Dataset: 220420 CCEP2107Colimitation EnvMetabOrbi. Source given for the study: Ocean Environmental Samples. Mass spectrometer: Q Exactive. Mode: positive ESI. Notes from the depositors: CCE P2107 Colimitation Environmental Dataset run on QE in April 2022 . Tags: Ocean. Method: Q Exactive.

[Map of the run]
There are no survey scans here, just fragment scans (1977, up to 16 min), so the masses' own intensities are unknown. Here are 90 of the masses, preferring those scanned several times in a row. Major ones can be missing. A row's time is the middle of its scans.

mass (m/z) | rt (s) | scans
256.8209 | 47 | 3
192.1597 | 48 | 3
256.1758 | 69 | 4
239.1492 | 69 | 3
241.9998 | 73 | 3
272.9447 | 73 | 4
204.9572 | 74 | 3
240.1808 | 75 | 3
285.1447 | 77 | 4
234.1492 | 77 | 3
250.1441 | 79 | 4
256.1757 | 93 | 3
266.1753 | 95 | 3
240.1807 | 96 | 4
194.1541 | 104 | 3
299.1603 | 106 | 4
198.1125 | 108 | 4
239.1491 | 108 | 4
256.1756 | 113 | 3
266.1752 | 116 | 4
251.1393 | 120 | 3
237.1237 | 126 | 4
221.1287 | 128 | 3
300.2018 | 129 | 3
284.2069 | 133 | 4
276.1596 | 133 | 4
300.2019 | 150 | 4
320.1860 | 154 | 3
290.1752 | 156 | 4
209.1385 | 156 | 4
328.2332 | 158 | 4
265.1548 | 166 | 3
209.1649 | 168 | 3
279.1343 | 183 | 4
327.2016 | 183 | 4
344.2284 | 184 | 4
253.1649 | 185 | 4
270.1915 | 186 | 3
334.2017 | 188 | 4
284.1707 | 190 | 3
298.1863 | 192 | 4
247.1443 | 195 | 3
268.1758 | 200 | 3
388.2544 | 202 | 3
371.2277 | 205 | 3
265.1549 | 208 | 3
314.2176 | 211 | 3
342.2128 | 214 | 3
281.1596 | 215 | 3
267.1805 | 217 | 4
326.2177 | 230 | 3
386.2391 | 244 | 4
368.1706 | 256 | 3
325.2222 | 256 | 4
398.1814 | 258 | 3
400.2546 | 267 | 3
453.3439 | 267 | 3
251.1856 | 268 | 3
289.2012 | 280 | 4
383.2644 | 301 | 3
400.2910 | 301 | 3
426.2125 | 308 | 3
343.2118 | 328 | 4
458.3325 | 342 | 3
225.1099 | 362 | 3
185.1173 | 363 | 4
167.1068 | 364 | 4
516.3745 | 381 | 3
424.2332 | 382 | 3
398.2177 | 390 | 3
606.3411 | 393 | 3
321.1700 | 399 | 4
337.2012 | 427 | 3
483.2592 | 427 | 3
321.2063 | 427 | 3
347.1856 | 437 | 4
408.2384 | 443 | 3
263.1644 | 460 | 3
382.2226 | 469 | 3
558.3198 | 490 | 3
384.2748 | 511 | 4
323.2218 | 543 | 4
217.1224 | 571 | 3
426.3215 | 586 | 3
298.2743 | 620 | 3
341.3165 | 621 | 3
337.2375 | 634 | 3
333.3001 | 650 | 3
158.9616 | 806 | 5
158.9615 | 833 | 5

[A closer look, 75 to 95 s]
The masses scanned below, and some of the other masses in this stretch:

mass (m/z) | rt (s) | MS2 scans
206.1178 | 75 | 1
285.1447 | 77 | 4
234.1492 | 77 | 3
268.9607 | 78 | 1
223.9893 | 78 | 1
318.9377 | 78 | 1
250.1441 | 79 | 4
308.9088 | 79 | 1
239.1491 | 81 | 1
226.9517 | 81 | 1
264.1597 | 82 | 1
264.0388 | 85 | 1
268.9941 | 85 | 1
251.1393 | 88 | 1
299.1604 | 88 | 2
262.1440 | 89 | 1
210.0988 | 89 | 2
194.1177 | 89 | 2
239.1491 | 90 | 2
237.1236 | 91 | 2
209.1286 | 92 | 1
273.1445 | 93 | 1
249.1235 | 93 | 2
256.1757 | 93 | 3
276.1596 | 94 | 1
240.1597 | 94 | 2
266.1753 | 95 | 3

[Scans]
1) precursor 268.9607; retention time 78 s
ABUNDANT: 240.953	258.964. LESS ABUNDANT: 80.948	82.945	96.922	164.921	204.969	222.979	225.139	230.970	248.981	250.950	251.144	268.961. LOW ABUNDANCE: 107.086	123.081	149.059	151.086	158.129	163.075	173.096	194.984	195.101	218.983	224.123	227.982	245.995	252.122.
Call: Reads as inorganic or metal-containing ion.

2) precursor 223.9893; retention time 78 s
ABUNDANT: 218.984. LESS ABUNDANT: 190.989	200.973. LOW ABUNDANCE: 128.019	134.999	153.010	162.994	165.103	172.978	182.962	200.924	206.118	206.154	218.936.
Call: Reads as metal adduct ion.

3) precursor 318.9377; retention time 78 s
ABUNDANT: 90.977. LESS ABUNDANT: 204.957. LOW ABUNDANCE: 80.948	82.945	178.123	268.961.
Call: Reads as inorganic or metal-containing ion.

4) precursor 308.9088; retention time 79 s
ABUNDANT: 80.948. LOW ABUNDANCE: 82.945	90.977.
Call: Reads as inorganic or metal-containing ion.

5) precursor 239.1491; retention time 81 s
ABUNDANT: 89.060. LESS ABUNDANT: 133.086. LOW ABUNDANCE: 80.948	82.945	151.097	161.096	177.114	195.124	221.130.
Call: Candidate ion formulas, none certain: C10H23O6+, score 0.69. Top candidate: [M+H]+ of C10H22O6. Assuming C10H23O6+: assigned product ions: 133.086 C6H13O3+, 89.060 C4H9O2+. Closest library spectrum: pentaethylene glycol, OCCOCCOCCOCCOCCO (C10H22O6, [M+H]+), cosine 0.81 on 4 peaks; too weak to name it.

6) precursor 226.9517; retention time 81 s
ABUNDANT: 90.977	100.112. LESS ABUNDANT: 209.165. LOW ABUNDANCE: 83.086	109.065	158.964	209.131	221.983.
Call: No formula scored well. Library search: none.

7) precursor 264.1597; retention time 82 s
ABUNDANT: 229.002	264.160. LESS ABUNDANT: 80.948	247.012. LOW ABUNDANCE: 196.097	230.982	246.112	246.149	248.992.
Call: The ion is C15H22NO3+. This scan alone may not settle the call.

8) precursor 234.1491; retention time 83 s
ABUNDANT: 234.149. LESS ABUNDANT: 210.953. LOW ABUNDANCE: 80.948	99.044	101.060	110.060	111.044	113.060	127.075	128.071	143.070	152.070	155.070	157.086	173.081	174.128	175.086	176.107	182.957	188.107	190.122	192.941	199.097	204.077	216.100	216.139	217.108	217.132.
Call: Ion formula probably C14H20NO2+. This scan alone may not settle the call.

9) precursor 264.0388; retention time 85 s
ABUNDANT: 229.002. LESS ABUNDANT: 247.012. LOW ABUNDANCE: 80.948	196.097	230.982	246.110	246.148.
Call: Precursor loses NH3 to 247.012, H2O + NH3 to 229.002. Candidate ion formulas, none certain: C8H11ClN3O5+, score 0.34. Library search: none.

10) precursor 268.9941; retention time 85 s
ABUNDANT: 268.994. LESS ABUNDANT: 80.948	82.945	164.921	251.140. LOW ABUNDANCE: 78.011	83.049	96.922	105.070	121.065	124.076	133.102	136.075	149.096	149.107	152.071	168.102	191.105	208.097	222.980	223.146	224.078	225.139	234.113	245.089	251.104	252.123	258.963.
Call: No formula scored well. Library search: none.

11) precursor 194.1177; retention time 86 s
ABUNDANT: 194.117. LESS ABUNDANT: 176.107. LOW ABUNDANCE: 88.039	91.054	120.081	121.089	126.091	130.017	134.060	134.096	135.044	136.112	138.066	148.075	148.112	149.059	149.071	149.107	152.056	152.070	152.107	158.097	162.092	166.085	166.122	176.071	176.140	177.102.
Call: C11H16NO2+; most likely C11H15NO2 as [M+H]+. No structure assigned.
Fragment ions:
135.044 C8H7O2+ loss of C3H9N
148.112 C10H14N+ loss of CH2O2
152.070 C8H10NO2+ loss of C3H6
158.097 C11H12N+ loss of 2 H2O
162.092 C10H12NO+ loss of CH4O
166.085 C9H12NO2+ loss of C2H4
176.107 C11H14NO+ loss of H2O
194.117 C11H16NO2+ (precursor)

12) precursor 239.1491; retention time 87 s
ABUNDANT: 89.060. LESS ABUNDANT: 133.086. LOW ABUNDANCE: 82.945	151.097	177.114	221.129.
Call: [M+H]+ of C10H22O6, probably pentaethylene glycol, OCCOCCOCCOCCOCCO. Likely class: Organooxygen compounds.
Possible structures for C10H22O6 [M+H]+ (probability):
pentaethylene glycol, OCCOCCOCCOCCOCCO: 84%
none of these: 16%
Fragment ions:
89.060 C4H9O2+ from *CCOCCO
133.086 C6H13O3+ from *CCOCCOCCO

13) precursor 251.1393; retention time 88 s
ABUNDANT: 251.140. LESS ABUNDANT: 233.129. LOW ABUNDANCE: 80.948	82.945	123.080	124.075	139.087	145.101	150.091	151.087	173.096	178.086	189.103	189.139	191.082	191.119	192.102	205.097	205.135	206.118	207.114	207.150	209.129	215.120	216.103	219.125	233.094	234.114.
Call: Tentatively Cladosin C (major tautomer), CC(C)=C1NC(=O)C(C(=N)C=CCC(C)O)=C1O (C13H18N2O3, [M+H]+).
Possible structures for C13H18N2O3 [M+H]+ (probability):
Cladosin C (major tautomer), CC(C)=C1NC(=O)C(C(=N)C=CCC(C)O)=C1O: 64%
Jenamidine A, CC(=CC(C)O)C1=CC(=O)N2CCC(=O)CC2N1: 13%
none of these: 23%
Fragment ions:
123.080 C8H11O+ loss of C5H8N2O2
124.075 C7H10NO+ loss of C6H9NO2
139.087 C7H11N2O+ loss of C6H8O2
145.101 C11H13+ loss of C2H6N2O3
150.091 C9H12NO+ loss of C4H7NO2
151.087 C8H11N2O+ loss of C5H8O2
173.096 C12H13O+ loss of CH6N2O2
178.086 C10H12NO2+ loss of C3H7NO
189.103 C11H13N2O+ loss of C2H6O2
189.139 C12H17N2+ loss of CH2O3
191.082 C10H11N2O2+ loss of C3H8O
192.102 C11H14NO2+ loss of C2H5NO
205.097 C11H13N2O2+ loss of C2H6O
205.135 C12H17N2O+ loss of CH2O2
206.118 C12H16NO2+ loss of CH3NO
207.150 C12H19N2O+ loss of CO2
209.129 C11H17N2O2+ loss of C2H2O
216.103 C13H14NO2+ loss of H2O + NH3
233.129 C13H17N2O2+ loss of H2O
234.114 C13H16NO3+ loss of NH3
251.140 C13H19N2O3+ (precursor)

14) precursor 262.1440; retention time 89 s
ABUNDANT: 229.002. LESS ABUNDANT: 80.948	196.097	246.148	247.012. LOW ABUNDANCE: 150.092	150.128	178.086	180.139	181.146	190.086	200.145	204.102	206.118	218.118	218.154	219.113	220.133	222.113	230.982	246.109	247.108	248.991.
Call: The ion is C15H20NO3+. This scan alone may not settle the call. Some main peaks are unassigned, so the spectrum may be mixed.

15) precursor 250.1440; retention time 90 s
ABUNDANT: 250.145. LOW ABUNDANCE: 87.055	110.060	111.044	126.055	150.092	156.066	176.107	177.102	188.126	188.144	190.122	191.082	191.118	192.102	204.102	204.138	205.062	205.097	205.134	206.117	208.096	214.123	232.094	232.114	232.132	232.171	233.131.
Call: Ion formula probably C14H20NO3+.

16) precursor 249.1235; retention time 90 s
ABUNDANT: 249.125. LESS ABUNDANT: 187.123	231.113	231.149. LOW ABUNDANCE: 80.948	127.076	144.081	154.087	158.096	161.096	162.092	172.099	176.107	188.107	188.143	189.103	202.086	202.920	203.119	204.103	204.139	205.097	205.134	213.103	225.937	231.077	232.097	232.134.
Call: C13H17N2O3+; most likely C13H16N2O3 as [M+H]+. No structure assigned.
Fragment ions:
127.076 C7H11O2+ loss of C6H6N2O
144.081 C10H10N+ loss of C3H7NO3
154.087 C8H12NO2+ loss of C5H5NO
158.096 C11H12N+ loss of C2H5NO3
161.096 C11H13O+ loss of C2H4N2O2
162.092 C10H12NO+ loss of C3H5NO2
172.099 C11H12N2+•
176.107 C11H14NO+ loss of C2H3NO2
187.123 C12H15N2+ loss of CH2O3
188.107 C12H14NO+ loss of CH3NO2
189.103 C11H13N2O+ loss of C2H4O2
202.086 C12H12NO2+ loss of CH5NO
203.119 C12H15N2O+ loss of CH2O2
204.103 C12H14NO2+ loss of CH3NO
205.097 C11H13N2O2+ loss of C2H4O
205.134 C12H17N2O+ loss of CO2
213.103 C13H13N2O+ loss of 2 H2O
231.113 C13H15N2O2+ loss of H2O
232.097 C13H14NO3+ loss of NH3
249.125 C13H17N2O3+ (precursor)

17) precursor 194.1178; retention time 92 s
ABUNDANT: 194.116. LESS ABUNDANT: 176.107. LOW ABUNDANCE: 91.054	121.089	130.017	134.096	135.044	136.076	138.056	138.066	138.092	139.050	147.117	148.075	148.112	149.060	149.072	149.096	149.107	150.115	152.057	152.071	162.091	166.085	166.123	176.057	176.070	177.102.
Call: Precursor loses H2O to 176.107, C3H6 to 152.071, C3H9N to 135.044. Candidate ion formulas, none certain: C11H16NO2+, score 0.83. Top candidate: [M+H]+ of C11H15NO2. Assuming C11H16NO2+: assigned ions: 176.107 C11H14NO+, 166.123 C10H16NO+, 162.091 C10H12NO+, 152.071 C8H10NO2+, 149.096 C10H13O+, 149.060 C9H9O2+, 148.112 C10H14N+, 138.056 C7H8NO2+, 136.076 C8H10NO+, 135.044 C8H7O2+, 134.096 C9H12N+, 91.054 C7H7+. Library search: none.

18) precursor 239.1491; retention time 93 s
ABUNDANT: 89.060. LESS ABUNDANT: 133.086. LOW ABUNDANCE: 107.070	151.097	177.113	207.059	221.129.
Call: [M+H]+ of C10H22O6, probably pentaethylene glycol, OCCOCCOCCOCCOCCO.
Possible structures for C10H22O6 [M+H]+ (probability):
pentaethylene glycol, OCCOCCOCCOCCOCCO: 83%
none of these: 17%
Fragment ions:
89.060 C4H9O2+ from *CCOCCO
133.086 C6H13O3+ from *CCOCCOCCO
177.113 C8H17O4+ from *CCOCCOCCOCCO

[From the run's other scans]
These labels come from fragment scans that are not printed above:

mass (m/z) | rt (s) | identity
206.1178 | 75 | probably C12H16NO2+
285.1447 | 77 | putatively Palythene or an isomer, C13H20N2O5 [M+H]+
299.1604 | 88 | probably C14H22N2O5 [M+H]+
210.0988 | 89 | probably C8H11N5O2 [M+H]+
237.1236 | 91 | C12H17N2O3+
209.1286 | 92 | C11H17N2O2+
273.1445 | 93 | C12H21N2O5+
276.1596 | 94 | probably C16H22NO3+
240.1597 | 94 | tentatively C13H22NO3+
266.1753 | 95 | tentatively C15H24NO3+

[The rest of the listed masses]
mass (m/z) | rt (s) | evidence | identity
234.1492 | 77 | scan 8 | tentatively C14H20NO2+
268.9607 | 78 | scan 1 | probably an inorganic or metal-containing ion
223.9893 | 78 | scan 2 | probably a metal adduct ion
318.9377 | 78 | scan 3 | probably an inorganic or metal-containing ion
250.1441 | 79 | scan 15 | tentatively C14H20NO3+
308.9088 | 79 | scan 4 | probably an inorganic or metal-containing ion
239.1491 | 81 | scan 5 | unassigned
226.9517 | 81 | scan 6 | unassigned
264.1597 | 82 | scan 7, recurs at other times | probably C15H22NO3+ (perhaps background, or a peak's tail)
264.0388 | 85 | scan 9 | unassigned
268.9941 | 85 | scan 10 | unassigned
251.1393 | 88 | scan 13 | tentatively Cladosin C (major tautomer), C13H18N2O3 [M+H]+
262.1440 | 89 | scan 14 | probably C15H20NO3+ (the spectrum may be mixed)
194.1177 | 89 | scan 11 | probably C11H15NO2 [M+H]+
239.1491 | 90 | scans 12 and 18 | likely pentaethylene glycol, C10H22O6 [M+H]+, usually a lab contaminant
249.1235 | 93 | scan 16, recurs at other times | probably C13H16N2O3 [M+H]+ (perhaps background, or a peak's tail)
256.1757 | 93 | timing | probably [M+NH4]+ of the molecule that gives 239.1491 (likely pentaethylene glycol), usually a lab contaminant

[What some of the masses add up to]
- At 90 s, 2 masses probably come from one molecule, likely pentaethylene glycol (C10H22O6), usually a lab contaminant: 239.1491 [M+H]+ and 256.1757 [M+NH4]+.